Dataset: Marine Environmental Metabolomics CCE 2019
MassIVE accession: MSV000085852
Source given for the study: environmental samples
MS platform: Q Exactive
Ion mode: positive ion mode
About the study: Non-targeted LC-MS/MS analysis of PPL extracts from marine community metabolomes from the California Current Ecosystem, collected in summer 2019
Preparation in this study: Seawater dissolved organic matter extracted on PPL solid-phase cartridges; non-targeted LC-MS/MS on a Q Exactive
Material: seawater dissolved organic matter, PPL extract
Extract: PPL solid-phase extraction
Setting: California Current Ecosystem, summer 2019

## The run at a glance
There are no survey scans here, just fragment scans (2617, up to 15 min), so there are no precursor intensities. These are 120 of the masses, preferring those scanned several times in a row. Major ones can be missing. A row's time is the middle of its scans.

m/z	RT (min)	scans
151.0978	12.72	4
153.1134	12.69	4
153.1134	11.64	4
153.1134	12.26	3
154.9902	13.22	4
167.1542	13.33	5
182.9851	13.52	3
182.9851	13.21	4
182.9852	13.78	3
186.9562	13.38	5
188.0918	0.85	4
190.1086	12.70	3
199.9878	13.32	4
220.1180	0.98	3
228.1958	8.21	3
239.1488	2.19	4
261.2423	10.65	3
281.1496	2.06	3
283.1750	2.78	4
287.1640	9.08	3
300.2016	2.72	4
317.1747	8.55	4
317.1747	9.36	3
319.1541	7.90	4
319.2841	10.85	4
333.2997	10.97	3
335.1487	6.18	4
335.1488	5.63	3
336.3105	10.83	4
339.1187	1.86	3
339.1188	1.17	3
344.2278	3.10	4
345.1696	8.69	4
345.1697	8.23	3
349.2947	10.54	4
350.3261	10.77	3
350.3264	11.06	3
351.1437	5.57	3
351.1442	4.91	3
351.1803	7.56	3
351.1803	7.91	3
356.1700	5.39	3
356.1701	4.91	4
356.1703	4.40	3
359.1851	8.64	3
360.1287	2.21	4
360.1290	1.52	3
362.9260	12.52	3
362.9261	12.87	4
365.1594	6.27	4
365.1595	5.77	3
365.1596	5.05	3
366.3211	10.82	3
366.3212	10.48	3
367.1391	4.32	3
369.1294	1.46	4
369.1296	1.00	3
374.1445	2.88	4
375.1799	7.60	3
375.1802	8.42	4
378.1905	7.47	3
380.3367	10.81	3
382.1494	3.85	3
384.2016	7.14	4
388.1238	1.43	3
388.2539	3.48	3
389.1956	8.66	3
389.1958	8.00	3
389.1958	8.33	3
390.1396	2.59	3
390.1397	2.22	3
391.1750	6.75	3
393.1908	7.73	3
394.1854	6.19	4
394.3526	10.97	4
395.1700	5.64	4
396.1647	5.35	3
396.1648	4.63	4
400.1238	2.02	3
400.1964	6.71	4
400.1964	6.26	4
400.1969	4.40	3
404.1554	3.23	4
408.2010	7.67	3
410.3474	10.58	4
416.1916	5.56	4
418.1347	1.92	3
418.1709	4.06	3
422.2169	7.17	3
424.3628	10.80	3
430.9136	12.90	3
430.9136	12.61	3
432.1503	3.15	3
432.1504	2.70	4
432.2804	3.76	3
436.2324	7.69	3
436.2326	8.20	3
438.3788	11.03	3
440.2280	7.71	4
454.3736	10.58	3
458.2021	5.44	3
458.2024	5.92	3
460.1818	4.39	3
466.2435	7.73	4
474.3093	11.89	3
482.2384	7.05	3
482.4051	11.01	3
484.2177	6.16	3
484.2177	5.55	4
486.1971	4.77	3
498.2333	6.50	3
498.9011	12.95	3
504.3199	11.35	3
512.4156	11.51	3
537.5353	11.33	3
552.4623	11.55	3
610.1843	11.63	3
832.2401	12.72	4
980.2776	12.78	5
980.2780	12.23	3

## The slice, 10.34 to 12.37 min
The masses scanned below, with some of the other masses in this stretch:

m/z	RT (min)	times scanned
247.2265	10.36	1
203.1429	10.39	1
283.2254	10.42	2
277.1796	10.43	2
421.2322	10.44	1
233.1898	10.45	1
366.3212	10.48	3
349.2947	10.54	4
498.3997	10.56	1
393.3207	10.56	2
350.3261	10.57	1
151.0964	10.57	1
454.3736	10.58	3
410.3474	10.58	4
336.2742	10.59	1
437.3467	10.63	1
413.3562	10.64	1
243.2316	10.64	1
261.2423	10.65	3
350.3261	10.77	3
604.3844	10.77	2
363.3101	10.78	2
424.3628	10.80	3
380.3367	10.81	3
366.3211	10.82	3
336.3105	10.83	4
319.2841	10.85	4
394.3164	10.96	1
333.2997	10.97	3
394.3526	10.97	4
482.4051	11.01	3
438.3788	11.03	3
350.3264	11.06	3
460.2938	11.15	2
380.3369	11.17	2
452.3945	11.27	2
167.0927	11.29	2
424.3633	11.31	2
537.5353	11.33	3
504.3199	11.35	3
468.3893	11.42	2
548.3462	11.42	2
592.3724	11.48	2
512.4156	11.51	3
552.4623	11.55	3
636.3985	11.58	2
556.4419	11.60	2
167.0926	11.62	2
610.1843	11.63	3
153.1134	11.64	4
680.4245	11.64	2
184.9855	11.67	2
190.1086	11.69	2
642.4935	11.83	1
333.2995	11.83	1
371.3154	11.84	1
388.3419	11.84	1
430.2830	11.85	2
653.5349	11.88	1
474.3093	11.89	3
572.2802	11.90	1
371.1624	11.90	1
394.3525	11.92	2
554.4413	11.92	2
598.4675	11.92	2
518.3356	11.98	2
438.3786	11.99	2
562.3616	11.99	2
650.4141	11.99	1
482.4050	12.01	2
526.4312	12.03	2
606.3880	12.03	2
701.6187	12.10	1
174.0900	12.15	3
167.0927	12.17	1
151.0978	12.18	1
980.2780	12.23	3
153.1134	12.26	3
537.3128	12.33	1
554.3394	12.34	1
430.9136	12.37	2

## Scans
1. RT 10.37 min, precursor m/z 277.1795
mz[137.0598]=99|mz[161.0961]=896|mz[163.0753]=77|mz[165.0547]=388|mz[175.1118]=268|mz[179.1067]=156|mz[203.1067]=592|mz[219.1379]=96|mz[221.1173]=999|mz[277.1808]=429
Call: Composition C17H25O3+; not identified further. Estimated probability 1.00.
Peak formulas, by exact mass:
  137.0598 = C8H9O2+
  161.0961 = C11H13O+
  163.0753 = C10H11O2+
  165.0547 = C9H9O3+
  175.1118 = C12H15O+
  179.1067 = C11H15O2+
  203.1067 = C13H15O2+
  219.1379 = C14H19O2+
  221.1173 = C13H17O3+
  277.1808 = C17H25O3+ (precursor)
Possible structures for C17H24O3 [M+H]+ (probability):
  CC(C)(C)C1=CC(=CC(=O)CO)C=C(C(C)(C)C)C1=O 0.10
  something else 0.90

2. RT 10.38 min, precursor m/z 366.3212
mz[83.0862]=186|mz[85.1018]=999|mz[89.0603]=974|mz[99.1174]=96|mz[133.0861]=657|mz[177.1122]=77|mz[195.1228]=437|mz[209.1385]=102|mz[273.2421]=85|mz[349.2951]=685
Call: Likely formula C19H40O5 ([M+NH4]+, ion C19H44NO5+). Estimated probability 0.98. Class: Organooxygen compounds.
Peak formulas, by exact mass:
  83.0862 = C6H11+
  85.1018 = C6H13+
  99.1174 = C7H15+
  195.1228 = C8H19O5+
  209.1385 = C9H21O5+
  349.2951 = C19H41O5+

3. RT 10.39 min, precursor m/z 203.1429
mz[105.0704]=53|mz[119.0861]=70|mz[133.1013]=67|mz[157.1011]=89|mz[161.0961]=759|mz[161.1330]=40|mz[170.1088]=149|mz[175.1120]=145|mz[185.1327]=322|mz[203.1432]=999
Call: Composition C14H19O+; not identified further. Estimated probability 1.00.
Peak formulas, by exact mass:
  105.0704 = C8H9+
  119.0861 = C9H11+
  133.1013 = C10H13+
  157.1011 = C12H13+
  161.0961 = C11H13O+
  161.1330 = C12H17+
  170.1088 = C13H14+•
  175.1120 = C12H15O+
  185.1327 = C14H17+
  203.1432 = C14H19O+ (precursor)

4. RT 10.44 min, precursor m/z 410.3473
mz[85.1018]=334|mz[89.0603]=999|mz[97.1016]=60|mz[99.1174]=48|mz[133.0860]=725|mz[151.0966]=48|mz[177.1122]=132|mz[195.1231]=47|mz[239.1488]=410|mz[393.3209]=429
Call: [M+NH4]+ of C21H44O6; a weak lead is 2-[2-[2-[2-(2-undecoxyethoxy)ethoxy]ethoxy]ethoxy]ethanol, CCCCCCCCCCCOCCOCCOCCOCCOCCO or something close to it. Estimated probability 0.66. Class: Organooxygen compounds.
Peak formulas, by exact mass:
  85.1018 = C6H13+
  97.1016 = C7H13+
  99.1174 = C7H15+
  151.0966 = C6H15O4+
  195.1231 = C8H19O5+
  239.1488 = C10H23O6+

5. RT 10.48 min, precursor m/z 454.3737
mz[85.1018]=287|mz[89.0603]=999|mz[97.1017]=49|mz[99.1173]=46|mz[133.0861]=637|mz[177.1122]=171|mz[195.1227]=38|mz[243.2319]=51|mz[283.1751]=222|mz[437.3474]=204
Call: [M+NH4]+ of C23H48O7; a weak lead is CCCCCCCCCCCOCCOCCOCCOCCOCCOCCO or something close to it. Estimated probability 0.66. Class: Organooxygen compounds.
Peak formulas, by exact mass:
  85.1018 = C6H13+
  89.0603 = C4H9O2+
  97.1017 = C7H13+
  99.1173 = C7H15+
  133.0861 = C6H13O3+
  177.1122 = C8H17O4+
  243.2319 = C15H31O2+

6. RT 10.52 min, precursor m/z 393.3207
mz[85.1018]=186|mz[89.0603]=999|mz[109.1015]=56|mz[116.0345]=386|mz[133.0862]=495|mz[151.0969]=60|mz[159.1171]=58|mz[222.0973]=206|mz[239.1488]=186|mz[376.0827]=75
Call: Comes out with scan 4, and together they fit one molecule, C21H44O6, as [M+NH4]+ there and [M+H]+ here. The ion is then C21H45O6+.
Peak formulas, by exact mass:
  85.1018 = C6H13+
  109.1015 = C8H13+
  151.0969 = C6H15O4+
  159.1171 = C12H15+
  239.1488 = C10H23O6+
Possible structures for C21H44O6 [M+H]+ (probability):
  2-[2-[2-[2-(2-undecoxyethoxy)ethoxy]ethoxy]ethoxy]ethanol, CCCCCCCCCCCOCCOCCOCCOCCOCCO 0.11
  something else 0.89

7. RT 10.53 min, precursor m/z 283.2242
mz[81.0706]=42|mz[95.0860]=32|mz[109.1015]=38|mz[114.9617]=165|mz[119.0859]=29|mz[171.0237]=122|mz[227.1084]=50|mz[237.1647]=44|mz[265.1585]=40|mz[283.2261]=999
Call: Composition C15H32NaO3+; not identified further. This ion alone may not settle the call.

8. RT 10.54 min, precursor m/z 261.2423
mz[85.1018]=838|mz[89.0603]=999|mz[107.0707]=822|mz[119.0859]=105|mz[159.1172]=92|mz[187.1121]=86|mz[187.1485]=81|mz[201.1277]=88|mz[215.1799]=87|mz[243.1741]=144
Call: [M+H]+ of C15H32O3; a weak lead is 2-(2-undecoxyethoxy)ethanol, CCCCCCCCCCCOCCOCCO or something close to it. Estimated probability 0.50.
Peak formulas, by exact mass:
  85.1018 = C6H13+
  107.0707 = C4H11O3+
Possible structures for C15H32O3 [M+H]+ (probability):
  2-(2-undecoxyethoxy)ethanol, CCCCCCCCCCCOCCOCCO 0.24
  something else 0.76

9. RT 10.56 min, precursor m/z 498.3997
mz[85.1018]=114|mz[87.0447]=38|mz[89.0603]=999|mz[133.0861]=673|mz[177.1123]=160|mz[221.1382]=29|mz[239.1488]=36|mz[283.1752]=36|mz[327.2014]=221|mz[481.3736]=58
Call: [M+NH4]+ of C25H52O8; a weak lead is CCCCCCCCCCCOCCOCCOCCOCCOCCOCCOCCO or something close to it. Estimated probability 0.55. Class: Organooxygen compounds.
Peak formulas, by exact mass:
  85.1018 = C6H13+
  89.0603 = C4H9O2+
  133.0861 = C6H13O3+
  177.1123 = C8H17O4+

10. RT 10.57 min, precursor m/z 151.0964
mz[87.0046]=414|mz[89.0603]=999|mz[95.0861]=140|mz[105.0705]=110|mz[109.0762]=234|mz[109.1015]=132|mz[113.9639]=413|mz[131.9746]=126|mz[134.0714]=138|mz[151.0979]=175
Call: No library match. No formula scored well. Precursor loses NH3 to 134.0714. By mass alone: 134.0714 C7H8N3+, 109.0762 C6H9N2+, 89.0603 C4H9O2+.

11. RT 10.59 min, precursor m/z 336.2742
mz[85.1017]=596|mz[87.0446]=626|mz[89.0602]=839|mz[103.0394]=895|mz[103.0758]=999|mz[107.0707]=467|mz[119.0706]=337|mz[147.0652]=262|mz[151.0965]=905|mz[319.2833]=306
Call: Likely formula C17H34O5 ([M+NH4]+, ion C17H38NO5+). Estimated probability 0.88.
Peak formulas, by exact mass:
  85.1017 = C6H13+
  87.0446 = C4H7O2+
  103.0394 = C4H7O3+
  103.0758 = C5H11O2+
  107.0707 = C4H11O3+
  119.0706 = C5H11O3+
  147.0652 = C6H11O4+
  151.0965 = C6H15O4+
Possible structures for C17H34O5 [M+NH4]+ (probability):
  2-[2-(2-undecoxyethoxy)ethoxy]acetic acid, CCCCCCCCCCCOCCOCCOCC(=O)O 0.43
  something else 0.57

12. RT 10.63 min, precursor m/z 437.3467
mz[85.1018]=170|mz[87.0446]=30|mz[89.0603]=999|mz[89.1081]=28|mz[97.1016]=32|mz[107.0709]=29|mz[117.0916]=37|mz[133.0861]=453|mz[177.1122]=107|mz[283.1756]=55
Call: Appears at about the same time as scan 5, and together they fit one molecule, C23H48O7, as [M+NH4]+ there and [M+H]+ here. [M+H]+ of C23H48O7; a weak lead is CCCCCCCCCCCOCCOCCOCCOCCOCCOCCO or something close to it. Estimated probability 0.58. Class: Organooxygen compounds.
Peak formulas, by exact mass:
  85.1018 = C6H13+
  89.0603 = C4H9O2+
  133.0861 = C6H13O3+
  177.1122 = C8H17O4+
  283.1756 = C12H27O7+

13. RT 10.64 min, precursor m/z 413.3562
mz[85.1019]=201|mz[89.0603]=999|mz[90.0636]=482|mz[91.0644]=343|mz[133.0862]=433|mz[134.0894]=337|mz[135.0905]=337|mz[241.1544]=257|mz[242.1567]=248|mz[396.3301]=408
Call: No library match. No formula scored well. Precursor loses NH3 to 396.3301. By mass alone: 133.0862 C6H13O3+, 89.0603 C4H9O2+, 85.1019 C6H13+.

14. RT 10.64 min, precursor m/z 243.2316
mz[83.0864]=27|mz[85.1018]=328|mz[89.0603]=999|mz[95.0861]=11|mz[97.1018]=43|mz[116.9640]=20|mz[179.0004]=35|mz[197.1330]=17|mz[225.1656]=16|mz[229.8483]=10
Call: Likely formula C15H30O2 ([M+H]+, ion C15H31O2+). Estimated probability 0.98. Class: Fatty Acyls.
Peak formulas, by exact mass:
  85.1018 = C6H13+
  97.1018 = C7H13+
Possible structures for C15H30O2 [M+H]+ (probability):
  9-methyldecyl 2-methylpropanoate, CC(C)CCCCCCCCOC(=O)C(C)C 0.14
  undecyl butyrate, CCCCCCCCCCCOC(=O)CCC 0.04
  Undecyl isobutyrate, CCCCCCCCCCCOC(=O)C(C)C 0.04
  something else 0.78

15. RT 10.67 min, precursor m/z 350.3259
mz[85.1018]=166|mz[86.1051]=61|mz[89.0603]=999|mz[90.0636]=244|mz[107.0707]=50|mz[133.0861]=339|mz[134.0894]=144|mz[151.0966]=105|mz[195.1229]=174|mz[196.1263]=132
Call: Likely formula C19H40O4 ([M+NH4]+, ion C19H44NO4+). Estimated probability 0.85. Class: Organooxygen compounds.
Peak formulas, by exact mass:
  85.1018 = C6H13+
  107.0707 = C4H11O3+
  151.0966 = C6H15O4+
Possible structures for C19H40O4 [M+NH4]+ (probability):
  2-[2-(2-tridecoxyethoxy)ethoxy]ethanol, CCCCCCCCCCCCCOCCOCCOCCO 0.45
  something else 0.55

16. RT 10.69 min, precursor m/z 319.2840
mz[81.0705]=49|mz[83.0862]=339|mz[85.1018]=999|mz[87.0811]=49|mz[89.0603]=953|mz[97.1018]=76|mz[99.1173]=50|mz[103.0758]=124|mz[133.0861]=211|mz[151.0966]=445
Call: Composition C18H39O4+; not identified further. Estimated probability 1.00. Class: Organooxygen compounds.
Peak formulas, by exact mass:
  81.0705 = C6H9+
  83.0862 = C6H11+
  85.1018 = C6H13+
  87.0811 = C5H11O+
  97.1018 = C7H13+
  99.1173 = C7H15+
  103.0758 = C5H11O2+
  151.0966 = C6H15O4+

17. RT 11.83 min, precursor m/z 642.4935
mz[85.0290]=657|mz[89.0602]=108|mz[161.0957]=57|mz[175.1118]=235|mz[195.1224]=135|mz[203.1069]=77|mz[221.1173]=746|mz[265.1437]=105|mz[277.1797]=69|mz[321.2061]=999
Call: Likely formula C36H64O8 ([M+NH4]+, ion C36H68NO8+). Estimated probability 0.82.
Peak formulas, by exact mass:
  85.0290 = C4H5O2+
  161.0957 = C11H13O+
  175.1118 = C12H15O+
  195.1224 = C8H19O5+
  203.1069 = C13H15O2+
  221.1173 = C13H17O3+
  265.1437 = C15H21O4+

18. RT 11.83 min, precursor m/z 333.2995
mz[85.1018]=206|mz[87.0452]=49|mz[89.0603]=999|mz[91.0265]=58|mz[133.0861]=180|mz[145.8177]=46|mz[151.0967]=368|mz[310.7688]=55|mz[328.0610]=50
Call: [M+H]+ of C19H40O4; a weak lead is 2-[2-(2-tridecoxyethoxy)ethoxy]ethanol, CCCCCCCCCCCCCOCCOCCOCCO or something close to it. Estimated probability 0.52. Class: Organooxygen compounds.
Peak formulas, by exact mass:
  85.1018 = C6H13+
  87.0452 = C4H7O2+
  151.0967 = C6H15O4+
Possible structures for C19H40O4 [M+H]+ (probability):
  2-[2-(2-tridecoxyethoxy)ethoxy]ethanol, CCCCCCCCCCCCCOCCOCCOCCO 0.36
  2-[2-[2-(11-methyldodecoxy)ethoxy]ethoxy]ethanol, CC(C)CCCCCCCCCCOCCOCCOCCO 0.04
  something else 0.60

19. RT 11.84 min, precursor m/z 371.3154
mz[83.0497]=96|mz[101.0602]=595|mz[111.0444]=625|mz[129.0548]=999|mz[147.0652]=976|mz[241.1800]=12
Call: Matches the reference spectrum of Di(2-ethylhexyl) adipate. Formula C22H42O4, ion [M+H]+, structure CCCCC(CC)COC(=O)CCCCC(=O)OCC(CC)CCCC. Class: Lipids and lipid-like molecules > Fatty Acyls.
Peak formulas, by exact mass:
  83.0497 = C5H7O+
  101.0602 = C5H9O2+
  111.0444 = C6H7O2+
  129.0548 = C6H9O3+
  147.0652 = C6H11O4+
  241.1800 = C14H25O3+

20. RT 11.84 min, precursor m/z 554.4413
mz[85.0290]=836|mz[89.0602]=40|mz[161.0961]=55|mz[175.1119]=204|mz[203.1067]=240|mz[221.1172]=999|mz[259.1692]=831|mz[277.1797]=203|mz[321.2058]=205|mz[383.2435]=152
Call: Likely formula C32H56O6 ([M+NH4]+, ion C32H60NO6+). A better scan would help confirm this. Estimated probability 0.70.
Peak formulas, by exact mass:
  85.0290 = C4H5O2+
  161.0961 = C11H13O+
  175.1119 = C12H15O+
  203.1067 = C13H15O2+
  221.1172 = C13H17O3+
  259.1692 = C17H23O2+
  383.2435 = C21H35O6+

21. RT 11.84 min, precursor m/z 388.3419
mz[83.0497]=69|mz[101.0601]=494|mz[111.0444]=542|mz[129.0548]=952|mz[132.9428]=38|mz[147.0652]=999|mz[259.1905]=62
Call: Comes out with scan 19, and the two masses fit one molecule, C22H42O4, as [M+H]+ there and [M+NH4]+ here. The ion is then C22H46NO4+.
Peak formulas, by exact mass:
  83.0497 = C5H7O+
  101.0601 = C5H9O2+
  111.0444 = C6H7O2+
  129.0548 = C6H9O3+
  147.0652 = C6H11O4+
  259.1905 = C14H27O4+

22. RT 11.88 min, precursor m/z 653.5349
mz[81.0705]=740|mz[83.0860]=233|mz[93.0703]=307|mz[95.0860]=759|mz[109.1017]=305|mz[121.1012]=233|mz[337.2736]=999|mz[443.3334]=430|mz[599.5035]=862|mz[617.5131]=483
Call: Tentative composition C39H73O7+. Estimated probability 0.89.
Peak formulas, by exact mass:
  81.0705 = C6H9+
  83.0860 = C6H11+
  93.0703 = C7H9+
  95.0860 = C7H11+
  109.1017 = C8H13+
  121.1012 = C9H13+

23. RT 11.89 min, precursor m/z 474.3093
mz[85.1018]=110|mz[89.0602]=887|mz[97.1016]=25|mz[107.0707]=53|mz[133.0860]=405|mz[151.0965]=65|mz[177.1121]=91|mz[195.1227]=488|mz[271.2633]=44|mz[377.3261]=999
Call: Composition C21H48NO8S+; not identified further. Estimated probability 0.98. Class: Organic sulfuric acids and derivatives.
Peak formulas, by exact mass:
  85.1018 = C6H13+
  89.0602 = C4H9O2+
  107.0707 = C4H11O3+
  133.0860 = C6H13O3+
  151.0965 = C6H15O4+
  177.1121 = C8H17O4+
  195.1227 = C8H19O5+
  271.2633 = C17H35O2+

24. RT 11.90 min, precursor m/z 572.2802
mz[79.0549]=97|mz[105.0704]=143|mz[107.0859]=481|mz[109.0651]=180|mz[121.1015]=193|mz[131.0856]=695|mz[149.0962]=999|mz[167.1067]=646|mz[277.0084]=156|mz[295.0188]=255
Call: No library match. No formula scored well. By mass alone: 149.0962 C10H13O+, 131.0856 C10H11+, 121.1015 C9H13+, 109.0651 C7H9O+, 107.0859 C8H11+, 105.0704 C8H9+, 79.0549 C6H7+.

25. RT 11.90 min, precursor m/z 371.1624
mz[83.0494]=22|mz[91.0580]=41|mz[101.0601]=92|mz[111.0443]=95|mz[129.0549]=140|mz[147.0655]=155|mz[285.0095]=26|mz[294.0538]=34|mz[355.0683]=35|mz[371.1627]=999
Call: Reads as siloxane background ion. A better scan would help confirm this. Estimated probability 0.93.

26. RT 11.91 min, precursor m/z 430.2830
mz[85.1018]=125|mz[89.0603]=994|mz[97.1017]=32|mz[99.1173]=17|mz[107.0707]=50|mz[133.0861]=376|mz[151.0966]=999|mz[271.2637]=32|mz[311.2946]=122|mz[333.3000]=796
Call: [M+NH4]+ of C19H40O7S; probably 2-[2-(2-tridecoxyethoxy)ethoxy]ethyl hydrogen sulfate, CCCCCCCCCCCCCOCCOCCOCCOS(=O)(=O)O or a near isomer. Estimated probability 0.73. Class: Organic sulfuric acids and derivatives.
Peak formulas, by exact mass:
  85.1018 = C6H13+
  89.0603 = C4H9O2+
  107.0707 = C4H11O3+
  133.0861 = C6H13O3+
  151.0966 = C6H15O4+

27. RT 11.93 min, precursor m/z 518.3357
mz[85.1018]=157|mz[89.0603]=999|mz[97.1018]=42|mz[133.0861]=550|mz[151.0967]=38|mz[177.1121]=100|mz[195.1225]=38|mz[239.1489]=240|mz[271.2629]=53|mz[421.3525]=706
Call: [M+NH4]+ of C23H48O9S; probably CCCCCCCCCCCCCOCCOCCOCCOCCOCCOS(=O)(=O)O or a near isomer. Estimated probability 0.70. Class: Organic sulfuric acids and derivatives.
Peak formulas, by exact mass:
  85.1018 = C6H13+
  89.0603 = C4H9O2+
  97.1018 = C7H13+
  133.0861 = C6H13O3+
  177.1121 = C8H17O4+
  239.1489 = C10H23O6+

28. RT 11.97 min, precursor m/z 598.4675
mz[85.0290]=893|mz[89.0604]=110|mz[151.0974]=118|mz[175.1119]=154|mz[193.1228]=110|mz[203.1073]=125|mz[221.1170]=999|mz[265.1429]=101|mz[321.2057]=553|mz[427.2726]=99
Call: Likely formula C34H60O7 ([M+NH4]+, ion C34H64NO7+). Estimated probability 0.75.
Peak formulas, by exact mass:
  85.0290 = C4H5O2+
  151.0974 = C6H15O4+
  175.1119 = C12H15O+
  193.1228 = C12H17O2+
  203.1073 = C13H15O2+
  221.1170 = C13H17O3+

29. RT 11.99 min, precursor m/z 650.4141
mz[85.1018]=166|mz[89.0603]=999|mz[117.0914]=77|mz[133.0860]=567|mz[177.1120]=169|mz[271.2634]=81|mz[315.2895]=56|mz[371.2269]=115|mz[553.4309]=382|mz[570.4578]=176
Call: [M+NH4]+ of C29H60O12S; a weak lead is CCCCCCCCCCCCCOCCOCCOCCOCCOCCOCCOCCOCCOS(=O)(=O)O or something close to it. Estimated probability 0.51. Class: Organic sulfuric acids and derivatives.
Peak formulas, by exact mass:
  85.1018 = C6H13+
  89.0603 = C4H9O2+
  117.0914 = C6H13O2+
  133.0860 = C6H13O3+
  177.1120 = C8H17O4+
  271.2634 = C17H35O2+
  315.2895 = C19H39O3+
Possible structures for C29H60O12S [M+NH4]+ (probability):
  CCCCCCCCCCCCCOCCOCCOCCOCCOCCOCCOCCOCCOS(=O)(=O)O 0.40
  something else 0.60

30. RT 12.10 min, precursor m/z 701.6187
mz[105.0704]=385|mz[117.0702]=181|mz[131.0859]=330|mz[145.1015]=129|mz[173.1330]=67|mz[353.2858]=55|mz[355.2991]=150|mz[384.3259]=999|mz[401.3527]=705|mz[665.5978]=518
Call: Tentative composition C44H81N2O4+.

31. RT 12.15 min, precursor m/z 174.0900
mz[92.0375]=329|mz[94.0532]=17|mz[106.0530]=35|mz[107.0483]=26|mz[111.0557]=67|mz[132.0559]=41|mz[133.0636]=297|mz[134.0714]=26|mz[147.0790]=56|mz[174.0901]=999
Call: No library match. No formula scored well. Precursor loses HCN to 147.0790. By mass alone: 134.0714 C7H8N3+, 132.0559 C7H6N3+.

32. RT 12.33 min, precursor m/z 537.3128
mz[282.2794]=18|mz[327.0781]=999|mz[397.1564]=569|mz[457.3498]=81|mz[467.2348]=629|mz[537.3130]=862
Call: Likely formula C33H45O4P ([M+H]+, ion C33H46O4P+).

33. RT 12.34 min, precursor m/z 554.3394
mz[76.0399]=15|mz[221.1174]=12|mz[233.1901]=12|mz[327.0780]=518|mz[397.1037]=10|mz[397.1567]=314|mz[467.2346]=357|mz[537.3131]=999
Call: Comes out with scan 32, and together they fit one molecule, C33H45O4P, as [M+H]+ there and [M+NH4]+ here. So this ion is probably C33H49NO4P+.
Peak formulas, by exact mass:
  397.1567 = C23H26O4P+
  537.3131 = C33H46O4P+
Possible structures for C33H45O4P [M+NH4]+ (probability):
  tris[4-(2-methylbutan-2-yl)phenyl] phosphate, CCC(C)(C)c1ccc(OP(=O)(Oc2ccc(C(C)(C)CC)cc2)Oc2ccc(C(C)(C)CC)cc2)cc1 0.46
  tris(4-pentylphenyl) phosphate, CCCCCc1ccc(OP(=O)(Oc2ccc(CCCCC)cc2)Oc2ccc(CCCCC)cc2)cc1 0.05
  something else 0.49

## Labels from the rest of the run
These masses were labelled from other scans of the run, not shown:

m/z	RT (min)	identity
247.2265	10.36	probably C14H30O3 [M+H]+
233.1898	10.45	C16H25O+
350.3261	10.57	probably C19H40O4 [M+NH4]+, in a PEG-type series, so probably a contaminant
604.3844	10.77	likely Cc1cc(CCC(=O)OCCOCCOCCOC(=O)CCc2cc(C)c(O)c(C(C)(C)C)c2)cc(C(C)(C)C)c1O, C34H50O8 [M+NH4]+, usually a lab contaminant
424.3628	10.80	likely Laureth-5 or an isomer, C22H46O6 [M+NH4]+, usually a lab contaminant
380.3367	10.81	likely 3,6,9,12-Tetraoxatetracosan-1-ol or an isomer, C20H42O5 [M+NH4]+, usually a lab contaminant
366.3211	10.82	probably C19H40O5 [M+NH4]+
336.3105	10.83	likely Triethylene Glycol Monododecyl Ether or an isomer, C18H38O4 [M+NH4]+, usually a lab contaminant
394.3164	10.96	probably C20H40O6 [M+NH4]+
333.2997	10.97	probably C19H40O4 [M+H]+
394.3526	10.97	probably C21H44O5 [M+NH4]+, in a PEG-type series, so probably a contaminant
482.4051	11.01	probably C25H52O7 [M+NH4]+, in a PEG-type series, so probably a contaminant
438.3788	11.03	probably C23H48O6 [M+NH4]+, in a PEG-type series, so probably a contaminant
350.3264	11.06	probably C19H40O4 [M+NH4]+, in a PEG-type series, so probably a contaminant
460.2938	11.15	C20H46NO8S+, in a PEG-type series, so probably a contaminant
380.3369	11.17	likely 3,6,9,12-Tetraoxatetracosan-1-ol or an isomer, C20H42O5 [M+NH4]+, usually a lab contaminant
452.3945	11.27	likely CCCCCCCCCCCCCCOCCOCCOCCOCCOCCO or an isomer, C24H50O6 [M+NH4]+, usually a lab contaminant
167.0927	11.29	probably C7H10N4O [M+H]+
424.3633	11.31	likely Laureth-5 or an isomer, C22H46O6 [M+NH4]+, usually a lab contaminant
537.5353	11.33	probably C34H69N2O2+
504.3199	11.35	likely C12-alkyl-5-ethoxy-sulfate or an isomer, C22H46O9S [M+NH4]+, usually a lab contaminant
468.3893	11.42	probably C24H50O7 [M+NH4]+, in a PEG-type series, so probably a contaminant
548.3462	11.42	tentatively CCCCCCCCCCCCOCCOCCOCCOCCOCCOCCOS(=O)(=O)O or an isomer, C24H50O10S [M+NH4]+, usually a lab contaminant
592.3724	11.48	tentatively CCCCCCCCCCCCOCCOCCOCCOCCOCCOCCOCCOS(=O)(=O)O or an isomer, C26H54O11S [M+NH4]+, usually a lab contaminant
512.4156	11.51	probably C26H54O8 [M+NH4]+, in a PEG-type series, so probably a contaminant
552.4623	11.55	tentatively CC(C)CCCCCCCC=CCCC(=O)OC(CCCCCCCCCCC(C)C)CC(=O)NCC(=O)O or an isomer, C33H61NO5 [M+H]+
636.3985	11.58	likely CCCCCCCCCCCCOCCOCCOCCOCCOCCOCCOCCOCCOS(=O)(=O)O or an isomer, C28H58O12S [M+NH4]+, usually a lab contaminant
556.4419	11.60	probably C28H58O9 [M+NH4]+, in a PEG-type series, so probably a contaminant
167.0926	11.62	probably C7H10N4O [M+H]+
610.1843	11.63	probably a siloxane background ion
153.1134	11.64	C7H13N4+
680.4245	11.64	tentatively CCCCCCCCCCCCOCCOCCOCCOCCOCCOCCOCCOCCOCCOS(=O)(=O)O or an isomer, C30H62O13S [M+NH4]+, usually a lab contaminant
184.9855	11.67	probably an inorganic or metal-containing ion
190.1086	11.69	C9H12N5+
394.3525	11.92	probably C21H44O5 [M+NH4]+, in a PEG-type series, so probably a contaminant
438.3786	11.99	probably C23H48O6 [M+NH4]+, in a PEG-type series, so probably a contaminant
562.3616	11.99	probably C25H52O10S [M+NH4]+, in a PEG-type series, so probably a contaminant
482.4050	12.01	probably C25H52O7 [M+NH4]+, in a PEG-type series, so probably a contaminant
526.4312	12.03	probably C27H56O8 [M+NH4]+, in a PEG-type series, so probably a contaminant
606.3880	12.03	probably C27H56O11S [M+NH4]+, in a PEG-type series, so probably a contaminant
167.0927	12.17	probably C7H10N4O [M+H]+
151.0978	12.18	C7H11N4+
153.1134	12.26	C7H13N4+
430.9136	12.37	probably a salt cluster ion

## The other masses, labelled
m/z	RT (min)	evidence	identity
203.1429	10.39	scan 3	C14H19O+
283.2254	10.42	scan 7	probably C15H32NaO3+
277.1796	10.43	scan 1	C17H25O3+
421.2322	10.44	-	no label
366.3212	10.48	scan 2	probably C19H40O5 [M+NH4]+
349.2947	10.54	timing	probably [M+H]+ of the molecule that gives 366.3212 (C19H40O5)
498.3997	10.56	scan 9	tentatively CCCCCCCCCCCOCCOCCOCCOCCOCCOCCOCCO or an isomer, C25H52O8 [M+NH4]+, usually a lab contaminant
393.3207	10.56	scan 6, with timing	probably [M+H]+ of the molecule that gives 410.3474 (C21H44O6), usually a lab contaminant
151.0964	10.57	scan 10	no label
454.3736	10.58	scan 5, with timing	probably [M+NH4]+ of the molecule that gives 437.3467 (tentatively CCCCCCCCCCCOCCOCCOCCOCCOCCOCCO or an isomer), usually a lab contaminant
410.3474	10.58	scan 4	tentatively 2-[2-[2-[2-(2-undecoxyethoxy)ethoxy]ethoxy]ethoxy]ethanol or an isomer, C21H44O6 [M+NH4]+, usually a lab contaminant
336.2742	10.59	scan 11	probably C17H34O5 [M+NH4]+
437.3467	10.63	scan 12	tentatively CCCCCCCCCCCOCCOCCOCCOCCOCCOCCO or an isomer, C23H48O7 [M+H]+, usually a lab contaminant
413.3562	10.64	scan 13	no label
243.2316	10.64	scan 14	probably C15H30O2 [M+H]+
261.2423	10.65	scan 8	tentatively 2-(2-undecoxyethoxy)ethanol or an isomer, C15H32O3 [M+H]+, usually a lab contaminant
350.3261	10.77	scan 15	probably C19H40O4 [M+NH4]+, in a PEG-type series, so probably a contaminant
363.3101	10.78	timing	probably [M+H]+ of the molecule that gives 380.3367 (likely 3,6,9,12-Tetraoxatetracosan-1-ol or an isomer), usually a lab contaminant
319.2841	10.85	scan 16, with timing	probably [M+H]+ of the molecule that gives 336.3105 (likely Triethylene Glycol Monododecyl Ether or an isomer), usually a lab contaminant
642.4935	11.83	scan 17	probably C36H64O8 [M+NH4]+
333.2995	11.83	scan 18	tentatively 2-[2-(2-tridecoxyethoxy)ethoxy]ethanol or an isomer, C19H40O4 [M+H]+, usually a lab contaminant
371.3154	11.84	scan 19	putatively Di(2-ethylhexyl) adipate, C22H42O4 [M+H]+, usually a lab contaminant
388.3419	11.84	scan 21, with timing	probably [M+NH4]+ of the molecule that gives 371.3154 (putatively Di(2-ethylhexyl) adipate), usually a lab contaminant
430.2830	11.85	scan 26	likely 2-[2-(2-tridecoxyethoxy)ethoxy]ethyl hydrogen sulfate or an isomer, C19H40O7S [M+NH4]+, usually a lab contaminant
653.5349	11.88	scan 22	tentatively C39H73O7+
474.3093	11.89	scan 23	C21H48NO8S+, in a PEG-type series, so probably a contaminant
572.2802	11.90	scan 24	no label
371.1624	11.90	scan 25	probably a siloxane background ion
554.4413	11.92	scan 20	probably C32H56O6 [M+NH4]+
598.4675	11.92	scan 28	probably C34H60O7 [M+NH4]+
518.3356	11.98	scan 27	likely CCCCCCCCCCCCCOCCOCCOCCOCCOCCOS(=O)(=O)O or an isomer, C23H48O9S [M+NH4]+, usually a lab contaminant
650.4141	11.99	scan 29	tentatively CCCCCCCCCCCCCOCCOCCOCCOCCOCCOCCOCCOCCOS(=O)(=O)O or an isomer, C29H60O12S [M+NH4]+, usually a lab contaminant
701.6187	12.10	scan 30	tentatively C44H81N2O4+
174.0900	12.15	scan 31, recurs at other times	no label (perhaps background, or a peak's tail)
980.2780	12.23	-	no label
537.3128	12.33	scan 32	probably C33H45O4P [M+H]+
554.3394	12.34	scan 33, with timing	probably [M+NH4]+ of the molecule that gives 537.3128 (C33H45O4P)

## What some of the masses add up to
- At 10.48 min, 2 masses probably come from one molecule, C19H40O5: 366.3212 [M+NH4]+ and 349.2947 [M+H]+.
- At 10.58 min, 2 masses probably come from one molecule, tentatively 2-[2-[2-[2-(2-undecoxyethoxy)ethoxy]ethoxy]ethoxy]ethanol or an isomer (C21H44O6), usually a lab contaminant: 410.3474 [M+NH4]+ and 393.3207 [M+H]+.
- At 10.63 min, 2 masses probably come from one molecule, tentatively CCCCCCCCCCCOCCOCCOCCOCCOCCOCCO or an isomer (C23H48O7), usually a lab contaminant: 437.3467 [M+H]+ and 454.3736 [M+NH4]+.
- At 10.81 min, 2 masses probably come from one molecule, likely 3,6,9,12-Tetraoxatetracosan-1-ol or an isomer (C20H42O5), usually a lab contaminant: 380.3367 [M+NH4]+ and 363.3101 [M+H]+.
- At 10.83 min, 2 masses probably come from one molecule, likely Triethylene Glycol Monododecyl Ether or an isomer (C18H38O4), usually a lab contaminant: 336.3105 [M+NH4]+ and 319.2841 [M+H]+.
- At 11.84 min, 2 masses probably come from one molecule, putatively Di(2-ethylhexyl) adipate (C22H42O4), usually a lab contaminant: 371.3154 [M+H]+ and 388.3419 [M+NH4]+.
- At 12.33 min, 2 masses probably come from one molecule, C33H45O4P: 537.3128 [M+H]+ and 554.3394 [M+NH4]+.